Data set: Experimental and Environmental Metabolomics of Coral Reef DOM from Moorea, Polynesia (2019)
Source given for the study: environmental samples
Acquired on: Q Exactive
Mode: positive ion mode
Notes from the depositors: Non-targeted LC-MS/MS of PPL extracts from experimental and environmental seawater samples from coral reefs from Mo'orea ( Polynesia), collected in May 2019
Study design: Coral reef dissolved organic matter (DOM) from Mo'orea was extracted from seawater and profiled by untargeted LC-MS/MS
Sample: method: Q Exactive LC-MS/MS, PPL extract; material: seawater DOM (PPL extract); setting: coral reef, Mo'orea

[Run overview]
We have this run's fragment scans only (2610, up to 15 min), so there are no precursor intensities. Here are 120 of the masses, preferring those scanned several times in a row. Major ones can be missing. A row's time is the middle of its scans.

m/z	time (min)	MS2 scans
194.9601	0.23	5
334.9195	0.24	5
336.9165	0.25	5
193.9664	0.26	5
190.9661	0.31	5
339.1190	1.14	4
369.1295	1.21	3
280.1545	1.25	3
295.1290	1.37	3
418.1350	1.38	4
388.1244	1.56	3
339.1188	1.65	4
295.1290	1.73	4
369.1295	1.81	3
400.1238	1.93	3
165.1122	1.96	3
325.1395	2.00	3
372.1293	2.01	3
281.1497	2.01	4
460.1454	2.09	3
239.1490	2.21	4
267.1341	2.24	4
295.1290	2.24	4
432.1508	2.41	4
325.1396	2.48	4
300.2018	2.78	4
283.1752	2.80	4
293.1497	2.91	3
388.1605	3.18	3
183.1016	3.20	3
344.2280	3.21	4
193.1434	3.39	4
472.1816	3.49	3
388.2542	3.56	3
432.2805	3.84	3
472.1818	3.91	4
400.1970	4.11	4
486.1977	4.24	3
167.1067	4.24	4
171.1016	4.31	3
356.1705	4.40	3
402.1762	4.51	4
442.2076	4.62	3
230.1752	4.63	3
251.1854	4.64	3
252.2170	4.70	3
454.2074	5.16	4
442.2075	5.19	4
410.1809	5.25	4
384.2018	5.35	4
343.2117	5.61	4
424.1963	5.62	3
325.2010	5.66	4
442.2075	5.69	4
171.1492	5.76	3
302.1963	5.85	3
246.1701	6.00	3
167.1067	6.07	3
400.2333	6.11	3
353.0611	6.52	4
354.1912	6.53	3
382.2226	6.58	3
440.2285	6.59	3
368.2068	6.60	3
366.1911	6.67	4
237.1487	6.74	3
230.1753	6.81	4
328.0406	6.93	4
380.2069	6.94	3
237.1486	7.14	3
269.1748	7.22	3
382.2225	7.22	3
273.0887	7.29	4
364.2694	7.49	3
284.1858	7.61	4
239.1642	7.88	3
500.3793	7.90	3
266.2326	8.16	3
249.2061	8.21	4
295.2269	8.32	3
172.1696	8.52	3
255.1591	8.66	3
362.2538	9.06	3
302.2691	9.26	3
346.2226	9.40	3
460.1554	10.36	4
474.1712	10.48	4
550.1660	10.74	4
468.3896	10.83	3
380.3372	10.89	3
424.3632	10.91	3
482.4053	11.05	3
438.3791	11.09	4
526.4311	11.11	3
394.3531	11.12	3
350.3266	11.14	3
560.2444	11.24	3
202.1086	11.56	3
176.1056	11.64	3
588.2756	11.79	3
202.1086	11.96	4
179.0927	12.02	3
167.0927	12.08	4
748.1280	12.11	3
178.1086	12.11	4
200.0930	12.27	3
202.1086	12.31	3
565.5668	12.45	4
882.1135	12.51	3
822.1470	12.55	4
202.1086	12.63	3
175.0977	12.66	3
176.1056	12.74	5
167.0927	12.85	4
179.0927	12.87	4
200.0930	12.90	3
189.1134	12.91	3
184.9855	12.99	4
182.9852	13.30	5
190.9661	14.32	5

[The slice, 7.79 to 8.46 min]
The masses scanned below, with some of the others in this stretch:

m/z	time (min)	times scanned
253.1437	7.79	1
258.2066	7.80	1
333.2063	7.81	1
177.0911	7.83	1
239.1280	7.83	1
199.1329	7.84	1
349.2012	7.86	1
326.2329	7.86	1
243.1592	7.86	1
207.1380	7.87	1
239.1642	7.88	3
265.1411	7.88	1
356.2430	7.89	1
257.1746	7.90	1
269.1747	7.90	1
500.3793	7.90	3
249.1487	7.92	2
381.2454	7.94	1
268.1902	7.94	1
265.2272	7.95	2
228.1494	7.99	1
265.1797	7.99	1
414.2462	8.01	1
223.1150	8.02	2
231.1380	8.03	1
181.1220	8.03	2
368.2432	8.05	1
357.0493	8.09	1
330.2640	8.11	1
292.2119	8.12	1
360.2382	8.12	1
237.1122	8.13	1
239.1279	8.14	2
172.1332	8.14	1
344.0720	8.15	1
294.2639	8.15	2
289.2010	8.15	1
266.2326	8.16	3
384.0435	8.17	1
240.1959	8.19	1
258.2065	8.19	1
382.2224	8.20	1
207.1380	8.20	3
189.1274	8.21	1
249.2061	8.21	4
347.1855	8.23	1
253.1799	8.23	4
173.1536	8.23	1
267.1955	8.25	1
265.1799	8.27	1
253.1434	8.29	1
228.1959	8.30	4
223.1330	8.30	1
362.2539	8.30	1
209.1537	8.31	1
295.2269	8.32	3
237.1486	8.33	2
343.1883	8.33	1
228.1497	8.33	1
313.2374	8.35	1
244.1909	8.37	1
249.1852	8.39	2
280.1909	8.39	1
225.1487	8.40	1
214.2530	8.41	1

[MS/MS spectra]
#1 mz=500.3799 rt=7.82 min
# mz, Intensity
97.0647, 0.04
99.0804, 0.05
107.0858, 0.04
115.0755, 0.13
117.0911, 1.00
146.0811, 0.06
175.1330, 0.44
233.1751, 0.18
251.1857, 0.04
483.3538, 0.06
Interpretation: Likely PPG (8), CC(O)COC(C)COC(C)COC(C)COC(C)COC(C)COC(C)COC(C)CO (C24H50O9, [M+NH4]+). Estimated probability 0.74.
Ranked candidates for C24H50O9 [M+NH4]+:
  PPG (8), CC(O)COC(C)COC(C)COC(C)COC(C)COC(C)COC(C)COC(C)CO: 74%
  OCCCOCCCOCCCOCCCOCCCOCCCOCCCOCCCO: 5%
  CC(O)COC(C)COC(C)COC(C)COCC(C)OCC(C)OCC(C)OCC(C)O: 4%
  none of these: 17%
Peak formulas, by exact mass:
  m/z 483.3538 C24H51O9+ loss of NH3
  m/z 233.1751 C12H25O4+
  m/z 175.1330 C9H19O3+
  m/z 117.0911 C6H13O2+
  m/z 115.0755 C6H11O2+
  m/z 107.0858 C8H11+
  m/z 99.0804 C6H11O+

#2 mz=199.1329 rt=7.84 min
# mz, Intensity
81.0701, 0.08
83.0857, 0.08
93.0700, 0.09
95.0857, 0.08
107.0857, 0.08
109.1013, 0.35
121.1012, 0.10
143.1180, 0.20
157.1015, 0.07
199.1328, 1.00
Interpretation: C11H19O3+; most likely C11H18O3 as [M+H]+. No structure assigned. Estimated probability 0.87.
Peak formulas, by exact mass:
  m/z 199.1328 C11H19O3+ (precursor)
  m/z 121.1012 C9H13+ loss of C2H6O3
  m/z 109.1013 C8H13+ loss of C3H6O3
  m/z 107.0857 C8H11+ loss of C3H8O3
  m/z 95.0857 C7H11+ loss of C4H8O3
  m/z 93.0700 C7H9+ loss of C4H10O3
  m/z 83.0857 C6H11+ loss of C5H8O3
  m/z 81.0701 C6H9+ loss of C5H10O3

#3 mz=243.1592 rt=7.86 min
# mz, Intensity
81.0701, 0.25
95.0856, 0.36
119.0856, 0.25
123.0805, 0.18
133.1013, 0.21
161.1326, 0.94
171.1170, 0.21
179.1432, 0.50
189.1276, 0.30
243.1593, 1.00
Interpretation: Tentatively the lipid FA 13:2;O2 (C13H22O4, [M+H]+). Estimated probability 0.51.
Peak formulas, by exact mass:
  m/z 243.1593 C13H23O4+ (precursor)
  m/z 189.1276 C13H17O+ loss of 3 H2O
  m/z 179.1432 C12H19O+ loss of CH2O2 + H2O
  m/z 171.1170 C13H15+
  m/z 161.1326 C12H17+
  m/z 133.1013 C10H13+
  m/z 123.0805 C8H11O+ loss of C5H12O3
  m/z 119.0856 C9H11+
  m/z 95.0856 C7H11+ loss of C6H12O4
  m/z 81.0701 C6H9+ loss of C7H14O4

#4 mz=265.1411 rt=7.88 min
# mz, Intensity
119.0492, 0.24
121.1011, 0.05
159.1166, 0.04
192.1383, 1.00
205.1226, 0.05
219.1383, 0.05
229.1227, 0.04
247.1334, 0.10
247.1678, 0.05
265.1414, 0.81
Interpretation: Comes out with scan 3, and together they fit one molecule, C13H22O4, as [M+H]+ there and [M+Na]+ here. That would make the ion C13H22NaO4+.

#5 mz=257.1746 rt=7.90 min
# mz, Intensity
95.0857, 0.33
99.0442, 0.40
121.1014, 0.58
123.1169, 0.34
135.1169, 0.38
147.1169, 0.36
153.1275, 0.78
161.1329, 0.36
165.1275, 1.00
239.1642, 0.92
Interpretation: C14H25O4+; most likely C14H24O4 as [M+H]+. No structure assigned. Estimated probability 0.85.
Peak formulas, by exact mass:
  m/z 239.1642 C14H23O3+ loss of H2O
  m/z 165.1275 C11H17O+ loss of C3H8O3
  m/z 161.1329 C12H17+
  m/z 153.1275 C10H17O+ loss of C4H8O3
  m/z 147.1169 C11H15+
  m/z 135.1169 C10H15+ loss of C4H10O4
  m/z 123.1169 C9H15+ loss of C5H10O4
  m/z 121.1014 C9H13+ loss of C5H12O4
  m/z 99.0442 C5H7O2+ loss of C9H18O2
  m/z 95.0857 C7H11+ loss of C7H14O4

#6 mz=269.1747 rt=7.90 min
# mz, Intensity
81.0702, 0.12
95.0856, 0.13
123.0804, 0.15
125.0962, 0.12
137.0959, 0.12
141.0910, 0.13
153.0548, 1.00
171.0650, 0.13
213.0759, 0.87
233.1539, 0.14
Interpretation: Ion formula C15H25O4+; adduct and structure open. Estimated probability 1.00.
Peak formulas, by exact mass:
  m/z 233.1539 C15H21O2+ loss of 2 H2O
  m/z 171.0650 C8H11O4+ loss of C7H14
  m/z 153.0548 C8H9O3+ loss of C7H16O
  m/z 141.0910 C8H13O2+ loss of C7H12O2
  m/z 137.0959 C9H13O+ loss of C6H12O3
  m/z 125.0962 C8H13O+ loss of C7H12O3
  m/z 123.0804 C8H11O+ loss of C7H14O3
  m/z 95.0856 C7H11+ loss of C8H14O4
  m/z 81.0702 C6H9+ loss of C9H16O4

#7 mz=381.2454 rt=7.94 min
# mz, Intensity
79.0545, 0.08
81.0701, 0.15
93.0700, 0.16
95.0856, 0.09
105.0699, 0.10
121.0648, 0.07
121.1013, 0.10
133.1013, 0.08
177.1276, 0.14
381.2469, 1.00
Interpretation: Best ion formula, uncertain: C19H35NNaO5+. The selected precursor is its M+1 isotope peak. Estimated probability 0.58.

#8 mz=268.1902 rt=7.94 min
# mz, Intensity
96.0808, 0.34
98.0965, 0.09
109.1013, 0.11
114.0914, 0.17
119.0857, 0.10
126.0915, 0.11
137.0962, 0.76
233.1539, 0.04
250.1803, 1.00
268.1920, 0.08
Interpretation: Ion formula C15H26NO3+; adduct and structure open. Estimated probability 1.00.
Ranked candidates for C15H25NO3 [M+H]+:
  2-[1-[(2-oxoazepan-1-yl)methyl]cyclohexyl]acetic acid, O=C(O)CC1(CN2CCCCCC2=O)CCCCC1: 25%
  none of these: 75%
Peak formulas, by exact mass:
  m/z 268.1920 C15H26NO3+ (precursor)
  m/z 250.1803 C15H24NO2+ loss of H2O
  m/z 137.0962 C9H13O+ loss of C6H13NO2
  m/z 126.0915 C7H12NO+ loss of C8H14O2
  m/z 119.0857 C9H11+ loss of C6H15NO3
  m/z 114.0914 C6H12NO+ loss of C9H14O2
  m/z 109.1013 C8H13+ loss of C7H13NO3
  m/z 98.0965 C6H12N+ loss of C9H14O3
  m/z 96.0808 C6H10N+ loss of C9H16O3

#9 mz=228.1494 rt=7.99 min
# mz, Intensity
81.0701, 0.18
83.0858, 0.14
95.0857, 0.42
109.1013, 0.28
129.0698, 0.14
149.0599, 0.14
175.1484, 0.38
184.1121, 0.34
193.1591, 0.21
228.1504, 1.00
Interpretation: Best ion formula, uncertain: C14H18N3+. This scan alone may not settle the call. Estimated probability 0.85.
Peak formulas, by exact mass:
  m/z 228.1504 C14H18N3+ (precursor)
  m/z 184.1121 C13H14N+ loss of CH4N2
  m/z 129.0698 C10H9+ loss of C4H9N3
  m/z 109.1013 C8H13+ loss of C6H5N3
  m/z 95.0857 C7H11+ loss of C7H7N3
  m/z 83.0858 C6H11+ loss of C8H7N3
  m/z 81.0701 C6H9+ loss of C8H9N3

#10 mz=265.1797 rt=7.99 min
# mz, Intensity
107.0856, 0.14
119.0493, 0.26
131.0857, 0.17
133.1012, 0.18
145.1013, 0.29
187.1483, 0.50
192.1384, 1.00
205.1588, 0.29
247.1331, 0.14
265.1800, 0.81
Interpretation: Ion formula C16H25O3+; adduct and structure open. Estimated probability 1.00.
Peak formulas, by exact mass:
  m/z 265.1800 C16H25O3+ (precursor)
  m/z 205.1588 C14H21O+ loss of C2H4O2
  m/z 187.1483 C14H19+ loss of C2H6O3
  m/z 145.1013 C11H13+ loss of C5H12O3
  m/z 133.1012 C10H13+ loss of C6H12O3
  m/z 131.0857 C10H11+ loss of C6H14O3
  m/z 119.0493 C8H7O+ loss of C8H18O2
  m/z 107.0856 C8H11+ loss of C8H14O3

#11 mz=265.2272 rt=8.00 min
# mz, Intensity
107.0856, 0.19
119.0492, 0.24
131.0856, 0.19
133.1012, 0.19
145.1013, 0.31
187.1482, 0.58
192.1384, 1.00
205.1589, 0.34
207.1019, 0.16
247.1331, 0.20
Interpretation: Fragments with one fitting formula: 133.1012 C10H13+, 107.0856 C8H11+. Candidate ion formulas, none certain: C16H29N2O+, score 0.33.

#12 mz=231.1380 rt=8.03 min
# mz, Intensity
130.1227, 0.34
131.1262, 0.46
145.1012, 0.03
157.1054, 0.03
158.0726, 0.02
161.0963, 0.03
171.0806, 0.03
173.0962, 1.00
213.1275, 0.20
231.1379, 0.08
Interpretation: Ion formula C15H19O2+; adduct and structure open. Estimated probability 1.00.
Peak formulas, by exact mass:
  m/z 231.1379 C15H19O2+ (precursor)
  m/z 213.1275 C15H17O+ loss of H2O
  m/z 173.0962 C12H13O+ loss of C3H6O

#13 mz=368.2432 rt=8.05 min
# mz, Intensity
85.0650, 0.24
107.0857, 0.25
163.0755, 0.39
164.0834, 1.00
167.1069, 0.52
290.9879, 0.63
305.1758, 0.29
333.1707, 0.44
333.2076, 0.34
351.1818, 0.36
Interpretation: C20H34NO5+; most likely C20H30O5 as [M+NH4]+. No structure assigned. Estimated probability 0.96.
Peak formulas, by exact mass:
  m/z 305.1758 C18H25O4+
  m/z 167.1069 C10H15O2+
  m/z 164.0834 C10H12O2+•
  m/z 163.0755 C10H11O2+
  m/z 107.0857 C8H11+
  m/z 85.0650 C5H9O+

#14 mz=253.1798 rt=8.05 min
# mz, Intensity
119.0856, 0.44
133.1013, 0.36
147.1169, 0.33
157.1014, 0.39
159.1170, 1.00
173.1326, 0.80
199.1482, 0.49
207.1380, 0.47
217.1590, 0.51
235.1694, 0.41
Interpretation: Ion formula C15H25O3+; adduct and structure open. Estimated probability 1.00.
Peak formulas, by exact mass:
  m/z 235.1694 C15H23O2+ loss of H2O
  m/z 217.1590 C15H21O+ loss of 2 H2O
  m/z 207.1380 C13H19O2+ loss of C2H6O
  m/z 199.1482 C15H19+ loss of 3 H2O
  m/z 173.1326 C13H17+
  m/z 159.1170 C12H15+
  m/z 157.1014 C12H13+
  m/z 147.1169 C11H15+ loss of C4H10O3
  m/z 133.1013 C10H13+ loss of C5H12O3
  m/z 119.0856 C9H11+ loss of C6H14O3

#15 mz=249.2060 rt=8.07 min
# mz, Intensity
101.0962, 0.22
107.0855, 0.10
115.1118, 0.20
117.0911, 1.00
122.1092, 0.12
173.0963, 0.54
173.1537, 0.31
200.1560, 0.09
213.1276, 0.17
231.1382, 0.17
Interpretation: C13H29O4+; most likely C13H28O4 as [M+H]+. No structure assigned. Estimated probability 0.94.
Peak formulas, by exact mass:
  m/z 173.1537 C10H21O2+ loss of C3H8O2
  m/z 117.0911 C6H13O2+ loss of C7H16O2
  m/z 115.1118 C7H15O+ loss of C6H14O3
  m/z 107.0855 C8H11+
  m/z 101.0962 C6H13O+ loss of C7H16O3

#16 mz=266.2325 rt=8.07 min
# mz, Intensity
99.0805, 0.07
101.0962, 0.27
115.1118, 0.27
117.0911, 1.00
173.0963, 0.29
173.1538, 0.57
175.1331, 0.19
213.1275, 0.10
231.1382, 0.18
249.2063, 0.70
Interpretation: Appears at about the same time as scan 15, and the two masses fit one molecule, C13H28O4, as [M+H]+ there and [M+NH4]+ here. So this ion is probably C13H32NO4+.
Ranked candidates for C13H28O4 [M+NH4]+:
  3-[3-(3-butoxypropoxy)propoxy]propan-1-ol, CCCCOCCCOCCCOCCCO: 7%
  Tri(propylene glycol) butyl ether, CCCCOCC(C)OCC(C)OCC(C)O: 5%
  none of these: 88%
Peak formulas, by exact mass:
  m/z 249.2063 C13H29O4+ loss of NH3
  m/z 173.1538 C10H21O2+
  m/z 117.0911 C6H13O2+
  m/z 115.1118 C7H15O+
  m/z 101.0962 C6H13O+
  m/z 99.0805 C6H11O+

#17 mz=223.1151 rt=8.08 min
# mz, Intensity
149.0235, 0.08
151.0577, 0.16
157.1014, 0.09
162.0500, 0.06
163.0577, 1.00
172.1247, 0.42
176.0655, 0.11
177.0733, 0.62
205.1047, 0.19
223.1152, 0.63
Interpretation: Ion formula C13H19OS+; adduct and structure open. Estimated probability 1.00.
Peak formulas, by exact mass:
  m/z 223.1152 C13H19OS+ (precursor)
  m/z 205.1047 C13H17S+ loss of H2O
  m/z 177.0733 C11H13S+ loss of C2H6O
  m/z 176.0655 C11H12S+•
  m/z 172.1247 C13H16+•
  m/z 163.0577 C10H11S+ loss of C3H8O
  m/z 157.1014 C12H13+
  m/z 151.0577 C9H11S+ loss of C4H8O

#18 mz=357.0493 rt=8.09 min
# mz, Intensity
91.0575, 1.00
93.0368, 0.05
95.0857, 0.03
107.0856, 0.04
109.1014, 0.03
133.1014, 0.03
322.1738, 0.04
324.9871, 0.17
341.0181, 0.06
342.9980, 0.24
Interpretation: Candidate ion formulas, none certain: C15H18ClN2O2S2+, score 0.14.

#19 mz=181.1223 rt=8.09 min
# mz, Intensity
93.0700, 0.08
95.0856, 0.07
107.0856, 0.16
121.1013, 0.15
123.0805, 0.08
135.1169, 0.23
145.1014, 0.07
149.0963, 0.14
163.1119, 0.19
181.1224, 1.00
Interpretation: Ion formula C11H17O2+; adduct and structure open. Estimated probability 1.00.
Peak formulas, by exact mass:
  m/z 181.1224 C11H17O2+ (precursor)
  m/z 163.1119 C11H15O+ loss of H2O
  m/z 149.0963 C10H13O+ loss of CH4O
  m/z 145.1014 C11H13+ loss of 2 H2O
  m/z 135.1169 C10H15+ loss of CH2O2
  m/z 123.0805 C8H11O+ loss of C3H6O
  m/z 121.1013 C9H13+ loss of C2H4O2
  m/z 107.0856 C8H11+ loss of C3H6O2
  m/z 95.0856 C7H11+ loss of C4H6O2
  m/z 93.0700 C7H9+ loss of C4H8O2

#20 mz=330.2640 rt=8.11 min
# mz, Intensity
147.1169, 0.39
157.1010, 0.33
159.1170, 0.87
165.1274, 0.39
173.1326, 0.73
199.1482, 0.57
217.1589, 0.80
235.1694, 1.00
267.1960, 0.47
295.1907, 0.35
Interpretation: C18H36NO4+; most likely C18H32O4 as [M+NH4]+. No structure assigned. Estimated probability 0.89.
Peak formulas, by exact mass:
  m/z 267.1960 C16H27O3+
  m/z 235.1694 C15H23O2+
  m/z 217.1589 C15H21O+
  m/z 199.1482 C15H19+
  m/z 173.1326 C13H17+
  m/z 165.1274 C11H17O+
  m/z 159.1170 C12H15+
  m/z 157.1010 C12H13+
  m/z 147.1169 C11H15+

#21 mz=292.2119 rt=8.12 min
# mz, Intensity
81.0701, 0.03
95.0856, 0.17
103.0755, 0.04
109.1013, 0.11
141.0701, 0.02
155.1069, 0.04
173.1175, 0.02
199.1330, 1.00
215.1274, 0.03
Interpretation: Ion formula C14H30NO5+; adduct and structure open. Estimated probability 0.97. Class: Fatty Acyls.
Peak formulas, by exact mass:
  m/z 199.1330 C11H19O3+
  m/z 109.1013 C8H13+
  m/z 103.0755 C5H11O2+ loss of C9H19NO3
  m/z 95.0856 C7H11+

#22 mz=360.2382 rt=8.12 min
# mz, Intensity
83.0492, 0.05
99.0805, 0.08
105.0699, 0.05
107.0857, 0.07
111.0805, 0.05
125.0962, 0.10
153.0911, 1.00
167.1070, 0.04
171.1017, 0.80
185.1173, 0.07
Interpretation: Best ion formula, uncertain: C18H34NO6+. Estimated probability 0.86.
Peak formulas, by exact mass:
  m/z 185.1173 C10H17O3+ loss of C8H17NO3
  m/z 171.1017 C9H15O3+ loss of C9H19NO3
  m/z 167.1070 C10H15O2+ loss of C8H19NO4
  m/z 153.0911 C9H13O2+
  m/z 125.0962 C8H13O+
  m/z 111.0805 C7H11O+
  m/z 107.0857 C8H11+
  m/z 105.0699 C8H9+
  m/z 99.0805 C6H11O+
  m/z 83.0492 C5H7O+

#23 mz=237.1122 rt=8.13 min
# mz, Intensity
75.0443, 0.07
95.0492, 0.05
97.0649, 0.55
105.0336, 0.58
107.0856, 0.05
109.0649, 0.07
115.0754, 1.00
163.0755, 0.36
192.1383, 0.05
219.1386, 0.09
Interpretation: C13H17O4+; most likely C13H16O4 as [M+H]+. No structure assigned. Estimated probability 0.94. Class: Benzene and substituted derivatives.
Peak formulas, by exact mass:
  m/z 163.0755 C10H11O2+ loss of C3H6O2
  m/z 115.0754 C6H11O2+ loss of C7H6O2
  m/z 109.0649 C7H9O+ loss of C6H8O3
  m/z 107.0856 C8H11+ loss of C5H6O4
  m/z 105.0336 C7H5O+ loss of C6H12O3
  m/z 97.0649 C6H9O+ loss of C7H8O3
  m/z 95.0492 C6H7O+ loss of C7H10O3
  m/z 75.0443 C3H7O2+ loss of C10H10O2

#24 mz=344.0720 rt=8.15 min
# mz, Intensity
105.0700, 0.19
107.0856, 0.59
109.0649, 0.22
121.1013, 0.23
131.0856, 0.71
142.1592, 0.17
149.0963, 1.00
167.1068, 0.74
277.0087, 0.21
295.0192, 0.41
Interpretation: Fragments with one fitting formula: 142.1592 C9H20N+, 131.0856 C10H11+, 121.1013 C9H13+, 109.0649 C7H9O+, 107.0856 C8H11+, 105.0700 C8H9+. Candidate ion formulas, none certain: C15H19ClNO4S+, score 0.17.

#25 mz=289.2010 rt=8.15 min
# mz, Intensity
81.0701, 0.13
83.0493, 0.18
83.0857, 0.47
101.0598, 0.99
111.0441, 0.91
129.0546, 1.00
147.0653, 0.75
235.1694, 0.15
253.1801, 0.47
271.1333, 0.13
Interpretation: Tentatively 6-(9-hydroxynonoxy)-6-oxohexanoic acid, O=C(O)CCCCC(=O)OCCCCCCCCCO or a related isomer (C15H28O5, [M+H]+). Estimated probability 0.51.
Ranked candidates for C15H28O5 [M+H]+:
  6-(9-hydroxynonoxy)-6-oxohexanoic acid, O=C(O)CCCCC(=O)OCCCCCCCCCO: 37%
  none of these: 63%
Peak formulas, by exact mass:
  m/z 253.1801 C15H25O3+ loss of 2 H2O
  m/z 235.1694 C15H23O2+ loss of 3 H2O
  m/z 147.0653 C6H11O4+ loss of C9H18O
  m/z 129.0546 C6H9O3+ loss of C9H20O2
  m/z 111.0441 C6H7O2+
  m/z 101.0598 C5H9O2+ loss of C10H20O3
  m/z 83.0857 C6H11+
  m/z 83.0493 C5H7O+
  m/z 81.0701 C6H9+

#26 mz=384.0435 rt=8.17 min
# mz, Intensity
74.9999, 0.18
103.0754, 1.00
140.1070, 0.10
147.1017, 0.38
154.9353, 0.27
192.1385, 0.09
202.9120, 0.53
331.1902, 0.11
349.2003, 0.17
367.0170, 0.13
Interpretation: Losses from the precursor: NH3 to 367.0170. Fragments with one fitting formula: 147.1017 C7H15O3+, 140.1070 C8H14NO+, 103.0754 C5H11O2+. Candidate ion formulas, none certain: C14H20Cl2NO5S+, score 0.20.

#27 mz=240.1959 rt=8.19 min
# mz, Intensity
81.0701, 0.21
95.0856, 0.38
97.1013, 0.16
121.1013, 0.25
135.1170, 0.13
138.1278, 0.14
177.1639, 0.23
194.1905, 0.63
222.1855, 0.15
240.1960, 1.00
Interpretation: Ion formula C14H26NO2+; adduct and structure open. Estimated probability 1.00.
Peak formulas, by exact mass:
  m/z 240.1960 C14H26NO2+ (precursor)
  m/z 222.1855 C14H24NO+ loss of H2O
  m/z 194.1905 C13H24N+ loss of CH2O2
  m/z 177.1639 C13H21+ loss of CH5NO2
  m/z 138.1278 C9H16N+ loss of C5H10O2
  m/z 135.1170 C10H15+ loss of C4H11NO2
  m/z 121.1013 C9H13+ loss of C5H13NO2
  m/z 97.1013 C7H13+ loss of C7H13NO2
  m/z 95.0856 C7H11+ loss of C7H15NO2
  m/z 81.0701 C6H9+ loss of C8H17NO2

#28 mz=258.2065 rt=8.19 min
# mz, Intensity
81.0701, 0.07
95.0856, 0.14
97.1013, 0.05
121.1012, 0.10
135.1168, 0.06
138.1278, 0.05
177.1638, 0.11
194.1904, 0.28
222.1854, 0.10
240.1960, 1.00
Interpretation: C14H28NO3+; most likely C14H27NO3 as [M+H]+. No structure assigned. Estimated probability 1.00.
Ranked candidates for C14H27NO3 [M+H]+:
  14-amino-14-oxotetradecanoic acid, NC(=O)CCCCCCCCCCCCC(=O)O (in silico): 12%
  14-amino-7-oxotetradecanoic acid, NCCCCCCCC(=O)CCCCCC(=O)O: 6%
  none of these: 82%
Peak formulas, by exact mass:
  m/z 240.1960 C14H26NO2+ loss of H2O
  m/z 222.1854 C14H24NO+ loss of 2 H2O
  m/z 194.1904 C13H24N+ loss of CH2O2 + H2O
  m/z 177.1638 C13H21+
  m/z 138.1278 C9H16N+ loss of C5H12O3
  m/z 135.1168 C10H15+
  m/z 121.1012 C9H13+
  m/z 97.1013 C7H13+ loss of C7H15NO3
  m/z 95.0856 C7H11+ loss of C7H17NO3
  m/z 81.0701 C6H9+ loss of C8H19NO3

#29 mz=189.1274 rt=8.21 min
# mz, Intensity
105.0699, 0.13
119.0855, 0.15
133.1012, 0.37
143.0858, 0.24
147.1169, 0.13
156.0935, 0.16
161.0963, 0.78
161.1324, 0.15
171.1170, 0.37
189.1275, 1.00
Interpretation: Ion formula C13H17O+; adduct and structure open. Estimated probability 1.00.
Peak formulas, by exact mass:
  m/z 189.1275 C13H17O+ (precursor)
  m/z 171.1170 C13H15+ loss of H2O
  m/z 161.1324 C12H17+ loss of CO
  m/z 161.0963 C11H13O+ loss of C2H4
  m/z 156.0935 C12H12+•
  m/z 147.1169 C11H15+ loss of C2H2O
  m/z 143.0858 C11H11+ loss of C2H6O
  m/z 133.1012 C10H13+ loss of C3H4O
  m/z 119.0855 C9H11+ loss of C4H6O
  m/z 105.0699 C8H9+ loss of C5H8O

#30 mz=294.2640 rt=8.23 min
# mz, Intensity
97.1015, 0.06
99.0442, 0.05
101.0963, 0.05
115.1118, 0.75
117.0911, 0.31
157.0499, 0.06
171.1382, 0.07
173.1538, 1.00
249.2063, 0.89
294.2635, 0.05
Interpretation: C15H36NO4+; most likely C15H32O4 as [M+NH4]+. No structure assigned. Estimated probability 0.90.
Ranked candidates for C15H32O4 [M+NH4]+:
  1-[2-[2-(2-ethoxypropoxy)propoxy]propoxy]butane, CCCCOCC(C)OCC(C)OCC(C)OCC: 11%
  none of these: 89%
Peak formulas, by exact mass:
  m/z 294.2635 C15H36NO4+ (precursor)
  m/z 249.2063 C13H29O4+ loss of C2H7N
  m/z 117.0911 C6H13O2+
  m/z 115.1118 C7H15O+
  m/z 101.0963 C6H13O+
  m/z 99.0442 C5H7O2+
  m/z 97.1015 C7H13+

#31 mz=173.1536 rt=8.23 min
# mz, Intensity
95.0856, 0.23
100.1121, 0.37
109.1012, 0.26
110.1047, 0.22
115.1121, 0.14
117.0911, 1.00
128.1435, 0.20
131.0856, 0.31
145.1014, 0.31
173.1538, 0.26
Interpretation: C10H21O2+; most likely C10H20O2 as [M+H]+. No structure assigned. Estimated probability 0.95.
Peak formulas, by exact mass:
  m/z 173.1538 C10H21O2+ (precursor)
  m/z 117.0911 C6H13O2+ loss of C4H8
  m/z 115.1121 C7H15O+ loss of C3H6O
  m/z 109.1012 C8H13+
  m/z 95.0856 C7H11+

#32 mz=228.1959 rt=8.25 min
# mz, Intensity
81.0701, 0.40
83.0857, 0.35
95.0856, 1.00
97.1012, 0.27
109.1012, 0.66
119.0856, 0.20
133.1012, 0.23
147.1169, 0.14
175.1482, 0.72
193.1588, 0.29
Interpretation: Ion formula C13H26NO2+; adduct and structure open. Estimated probability 1.00.
Peak formulas, by exact mass:
  m/z 193.1588 C13H21O+ loss of H2O + NH3
  m/z 175.1482 C13H19+ loss of 2 H2O + NH3
  m/z 147.1169 C11H15+
  m/z 133.1012 C10H13+
  m/z 119.0856 C9H11+
  m/z 109.1012 C8H13+ loss of C5H13NO2
  m/z 97.1012 C7H13+ loss of C6H13NO2
  m/z 95.0856 C7H11+ loss of C6H15NO2
  m/z 83.0857 C6H11+ loss of C7H15NO2
  m/z 81.0701 C6H9+ loss of C7H17NO2

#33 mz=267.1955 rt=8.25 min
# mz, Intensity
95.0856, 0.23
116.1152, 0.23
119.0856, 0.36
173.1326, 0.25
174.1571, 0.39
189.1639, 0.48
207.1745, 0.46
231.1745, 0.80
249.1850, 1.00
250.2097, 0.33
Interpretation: Ion formula C16H27O3+; adduct and structure open. Estimated probability 1.00.
Peak formulas, by exact mass:
  m/z 249.1850 C16H25O2+ loss of H2O
  m/z 231.1745 C16H23O+ loss of 2 H2O
  m/z 207.1745 C14H23O+ loss of C2H4O2
  m/z 189.1639 C14H21+ loss of C2H6O3
  m/z 173.1326 C13H17+
  m/z 119.0856 C9H11+ loss of C7H16O3
  m/z 95.0856 C7H11+ loss of C9H16O3

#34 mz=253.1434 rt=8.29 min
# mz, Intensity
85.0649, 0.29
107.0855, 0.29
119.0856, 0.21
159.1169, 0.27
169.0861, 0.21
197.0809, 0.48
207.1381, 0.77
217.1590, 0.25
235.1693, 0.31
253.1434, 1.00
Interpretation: C14H21O4+; most likely C14H20O4 as [M+H]+. No structure assigned. Estimated probability 0.93.
Peak formulas, by exact mass:
  m/z 253.1434 C14H21O4+ (precursor)
  m/z 207.1381 C13H19O2+ loss of CH2O2
  m/z 197.0809 C10H13O4+ loss of C4H8
  m/z 169.0861 C9H13O3+ loss of C5H8O
  m/z 159.1169 C12H15+ loss of C2H6O4
  m/z 119.0856 C9H11+ loss of C5H10O4
  m/z 107.0855 C8H11+ loss of C6H10O4
  m/z 85.0649 C5H9O+ loss of C9H12O3

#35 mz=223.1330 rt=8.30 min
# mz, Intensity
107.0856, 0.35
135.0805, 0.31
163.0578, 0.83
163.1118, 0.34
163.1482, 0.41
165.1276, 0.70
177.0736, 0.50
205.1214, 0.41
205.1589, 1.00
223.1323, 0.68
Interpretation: Ion formula C13H19O3+; adduct and structure open. Estimated probability 1.00.
Peak formulas, by exact mass:
  m/z 223.1323 C13H19O3+ (precursor)
  m/z 165.1276 C11H17O+ loss of C2H2O2
  m/z 163.1118 C11H15O+ loss of C2H4O2
  m/z 135.0805 C9H11O+ loss of C4H8O2
  m/z 107.0856 C8H11+ loss of C5H8O3

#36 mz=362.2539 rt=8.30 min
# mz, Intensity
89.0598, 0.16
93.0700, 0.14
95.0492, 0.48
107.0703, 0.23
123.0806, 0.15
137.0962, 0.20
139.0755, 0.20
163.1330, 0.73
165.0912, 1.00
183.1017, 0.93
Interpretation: C18H36NO6+; most likely C18H32O6 as [M+NH4]+. No structure assigned. Estimated probability 0.94.
Peak formulas, by exact mass:
  m/z 183.1017 C10H15O3+
  m/z 165.0912 C10H13O2+
  m/z 163.1330 C8H19O3+ loss of C10H17NO3
  m/z 139.0755 C8H11O2+
  m/z 137.0962 C9H13O+
  m/z 123.0806 C8H11O+
  m/z 107.0703 C4H11O3+
  m/z 95.0492 C6H7O+
  m/z 93.0700 C7H9+
  m/z 89.0598 C4H9O2+

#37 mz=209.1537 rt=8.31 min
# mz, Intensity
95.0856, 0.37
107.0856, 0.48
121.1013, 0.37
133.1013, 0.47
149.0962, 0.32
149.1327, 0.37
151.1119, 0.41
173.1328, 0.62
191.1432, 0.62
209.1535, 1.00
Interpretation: Ion formula C13H21O2+; adduct and structure open. Estimated probability 1.00.
Peak formulas, by exact mass:
  m/z 209.1535 C13H21O2+ (precursor)
  m/z 191.1432 C13H19O+ loss of H2O
  m/z 173.1328 C13H17+ loss of 2 H2O
  m/z 151.1119 C10H15O+ loss of C3H6O
  m/z 149.1327 C11H17+ loss of C2H4O2
  m/z 149.0962 C10H13O+ loss of C3H8O
  m/z 133.1013 C10H13+ loss of C3H8O2
  m/z 121.1013 C9H13+ loss of C4H8O2
  m/z 107.0856 C8H11+ loss of C5H10O2
  m/z 95.0856 C7H11+ loss of C6H10O2

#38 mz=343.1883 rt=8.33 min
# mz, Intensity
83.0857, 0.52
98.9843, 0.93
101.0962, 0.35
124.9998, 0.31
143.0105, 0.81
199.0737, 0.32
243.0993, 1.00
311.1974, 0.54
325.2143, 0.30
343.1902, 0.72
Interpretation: Fragments with one fitting formula: 101.0962 C6H13O+, 83.0857 C6H11+.

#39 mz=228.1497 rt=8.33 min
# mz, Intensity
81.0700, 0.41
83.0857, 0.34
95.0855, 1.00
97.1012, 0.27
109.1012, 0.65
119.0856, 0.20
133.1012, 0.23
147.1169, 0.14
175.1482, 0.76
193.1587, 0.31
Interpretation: Best ion formula, uncertain: C14H18N3+. Estimated probability 0.76.
Peak formulas, by exact mass:
  m/z 147.1169 C11H15+ loss of C3H3N3
  m/z 133.1012 C10H13+ loss of C4H5N3
  m/z 119.0856 C9H11+ loss of C5H7N3
  m/z 109.1012 C8H13+ loss of C6H5N3
  m/z 97.1012 C7H13+ loss of C7H5N3
  m/z 95.0855 C7H11+ loss of C7H7N3
  m/z 83.0857 C6H11+ loss of C8H7N3
  m/z 81.0700 C6H9+ loss of C8H9N3

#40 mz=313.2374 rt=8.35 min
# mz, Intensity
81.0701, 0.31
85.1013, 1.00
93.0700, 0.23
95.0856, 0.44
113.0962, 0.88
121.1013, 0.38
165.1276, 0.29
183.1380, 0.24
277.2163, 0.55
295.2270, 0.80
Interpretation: Ion formula C18H33O4+; adduct and structure open. Estimated probability 0.99.
Ranked candidates for C18H32O4 [M+H]+:
  10,12-dioxooctadecanoic acid, CCCCCCC(=O)CC(=O)CCCCCCCCC(=O)O: 13%
  none of these: 87%
Peak formulas, by exact mass:
  m/z 295.2270 C18H31O3+ loss of H2O
  m/z 277.2163 C18H29O2+ loss of 2 H2O
  m/z 183.1380 C11H19O2+ loss of C7H14O2
  m/z 165.1276 C11H17O+ loss of C7H16O3
  m/z 121.1013 C9H13+ loss of C9H20O4
  m/z 113.0962 C7H13O+
  m/z 95.0856 C7H11+
  m/z 93.0700 C7H9+
  m/z 85.1013 C6H13+
  m/z 81.0701 C6H9+

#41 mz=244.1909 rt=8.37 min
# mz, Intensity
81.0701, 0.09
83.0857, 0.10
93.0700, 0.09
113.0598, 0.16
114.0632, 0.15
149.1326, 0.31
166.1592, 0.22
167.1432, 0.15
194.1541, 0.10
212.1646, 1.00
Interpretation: C13H26NO3+; most likely C13H25NO3 as [M+H]+. No structure assigned. Estimated probability 0.88.
Peak formulas, by exact mass:
  m/z 212.1646 C12H22NO2+ loss of CH4O
  m/z 194.1541 C12H20NO+
  m/z 167.1432 C11H19O+ loss of C2H7NO2
  m/z 166.1592 C11H20N+ loss of C2H6O3
  m/z 149.1326 C11H17+
  m/z 113.0598 C6H9O2+ loss of C7H17NO
  m/z 93.0700 C7H9+
  m/z 83.0857 C6H11+ loss of C7H15NO3
  m/z 81.0701 C6H9+ loss of C7H17NO3

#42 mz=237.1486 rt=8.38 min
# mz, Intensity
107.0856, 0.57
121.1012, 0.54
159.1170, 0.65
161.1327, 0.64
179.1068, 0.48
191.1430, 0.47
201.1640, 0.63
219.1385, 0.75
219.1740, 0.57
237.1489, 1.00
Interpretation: C14H21O3+; most likely C14H20O3 as [M+H]+. No structure assigned. Estimated probability 0.87.
Peak formulas, by exact mass:
  m/z 237.1489 C14H21O3+ (precursor)
  m/z 219.1385 C14H19O2+ loss of H2O
  m/z 191.1430 C13H19O+ loss of CH2O2
  m/z 179.1068 C11H15O2+ loss of C3H6O
  m/z 161.1327 C12H17+ loss of C2H4O3
  m/z 159.1170 C12H15+ loss of C2H6O3
  m/z 121.1012 C9H13+ loss of C5H8O3
  m/z 107.0856 C8H11+ loss of C6H10O3

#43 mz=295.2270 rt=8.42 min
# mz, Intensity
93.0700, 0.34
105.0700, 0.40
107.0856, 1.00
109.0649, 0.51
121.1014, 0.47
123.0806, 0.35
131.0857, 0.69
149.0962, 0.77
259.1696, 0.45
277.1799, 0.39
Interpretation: Ion formula C18H31O3+; adduct and structure open. Estimated probability 1.00.
Peak formulas, by exact mass:
  m/z 149.0962 C10H13O+ loss of C8H18O2
  m/z 131.0857 C10H11+
  m/z 123.0806 C8H11O+ loss of C10H20O2
  m/z 121.1014 C9H13+ loss of C9H18O3
  m/z 109.0649 C7H9O+ loss of C11H22O2
  m/z 107.0856 C8H11+ loss of C10H20O3
  m/z 105.0700 C8H9+ loss of C10H22O3
  m/z 93.0700 C7H9+

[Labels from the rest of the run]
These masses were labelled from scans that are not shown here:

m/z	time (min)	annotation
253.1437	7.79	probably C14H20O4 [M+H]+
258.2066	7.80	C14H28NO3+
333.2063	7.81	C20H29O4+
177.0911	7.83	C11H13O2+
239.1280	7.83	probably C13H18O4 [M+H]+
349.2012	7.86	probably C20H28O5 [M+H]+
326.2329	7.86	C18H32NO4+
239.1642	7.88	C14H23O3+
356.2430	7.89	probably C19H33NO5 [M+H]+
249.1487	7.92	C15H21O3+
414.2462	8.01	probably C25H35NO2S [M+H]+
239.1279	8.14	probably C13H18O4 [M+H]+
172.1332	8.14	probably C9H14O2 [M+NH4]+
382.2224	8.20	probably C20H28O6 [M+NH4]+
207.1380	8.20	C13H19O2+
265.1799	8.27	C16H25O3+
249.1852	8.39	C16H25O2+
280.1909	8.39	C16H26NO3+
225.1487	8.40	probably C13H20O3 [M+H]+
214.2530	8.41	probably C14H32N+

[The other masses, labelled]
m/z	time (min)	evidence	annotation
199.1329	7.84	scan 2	probably C11H18O3 [M+H]+
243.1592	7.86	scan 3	tentatively FA 13:2;O2, C13H22O4 [M+H]+
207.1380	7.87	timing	probably [M+H-2H2O]+ of the molecule that gives 243.1592 (tentatively FA 13:2;O2)
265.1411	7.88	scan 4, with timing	probably [M+Na]+ of the molecule that gives 243.1592 (tentatively FA 13:2;O2)
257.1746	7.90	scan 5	probably C14H24O4 [M+H]+
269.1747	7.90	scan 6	C15H25O4+
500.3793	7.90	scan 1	likely PPG (8), C24H50O9 [M+NH4]+, usually a lab contaminant
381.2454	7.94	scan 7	perhaps an isotope peak of C19H35NNaO5+
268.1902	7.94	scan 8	C15H26NO3+
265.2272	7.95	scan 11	unassigned
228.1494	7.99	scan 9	tentatively C14H18N3+
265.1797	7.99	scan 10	C16H25O3+
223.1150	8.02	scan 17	C13H19OS+
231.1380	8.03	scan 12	C15H19O2+
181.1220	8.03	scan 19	C11H17O2+
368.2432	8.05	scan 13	probably C20H30O5 [M+NH4]+
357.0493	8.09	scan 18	unassigned
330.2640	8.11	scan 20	probably C18H32O4 [M+NH4]+
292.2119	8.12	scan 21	C14H30NO5+
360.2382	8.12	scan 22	tentatively C18H34NO6+
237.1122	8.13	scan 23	probably C13H16O4 [M+H]+
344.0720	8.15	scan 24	unassigned
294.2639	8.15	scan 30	probably C15H32O4 [M+NH4]+
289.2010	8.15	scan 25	tentatively 6-(9-hydroxynonoxy)-6-oxohexanoic acid or an isomer, C15H28O5 [M+H]+, usually a lab contaminant
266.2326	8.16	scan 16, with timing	probably [M+NH4]+ of the molecule that gives 249.2061 (C13H28O4)
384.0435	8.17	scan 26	unassigned
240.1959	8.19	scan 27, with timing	probably [M+H-H2O]+ of the molecule that gives 258.2065 (C14H27NO3)
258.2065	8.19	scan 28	probably C14H27NO3 [M+H]+
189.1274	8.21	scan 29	C13H17O+
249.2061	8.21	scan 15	probably C13H28O4 [M+H]+
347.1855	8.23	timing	probably [M+H-H2O]+ of the molecule that gives 382.2224 (C20H28O6)
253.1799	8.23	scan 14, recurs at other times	C15H25O3+ (perhaps background, or a peak's tail)
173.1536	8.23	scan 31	probably C10H20O2 [M+H]+
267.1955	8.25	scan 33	C16H27O3+
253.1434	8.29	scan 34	probably C14H20O4 [M+H]+
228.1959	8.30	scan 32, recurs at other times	C13H26NO2+ (perhaps background, or a peak's tail)
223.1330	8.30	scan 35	C13H19O3+
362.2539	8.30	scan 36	probably C18H32O6 [M+NH4]+
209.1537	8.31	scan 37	C13H21O2+
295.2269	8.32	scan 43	C18H31O3+
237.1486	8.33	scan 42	probably C14H20O3 [M+H]+
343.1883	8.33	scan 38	unassigned
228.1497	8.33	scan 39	tentatively C14H18N3+
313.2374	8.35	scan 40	C18H33O4+
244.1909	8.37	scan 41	probably C13H25NO3 [M+H]+

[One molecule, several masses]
- At 7.86 min, 3 masses probably come from one molecule, tentatively FA 13:2;O2 (C13H22O4): 243.1592 [M+H]+, 265.1411 [M+Na]+ and 207.1380 [M+H-2H2O]+.
- At 8.19 min, 2 masses probably come from one molecule, C14H27NO3: 258.2065 [M+H]+ and 240.1959 [M+H-H2O]+.
- At 8.20 min, 2 masses probably come from one molecule, C20H28O6: 382.2224 [M+NH4]+ and 347.1855 [M+H-H2O]+.
- At 8.21 min, 2 masses probably come from one molecule, C13H28O4: 249.2061 [M+H]+ and 266.2326 [M+NH4]+.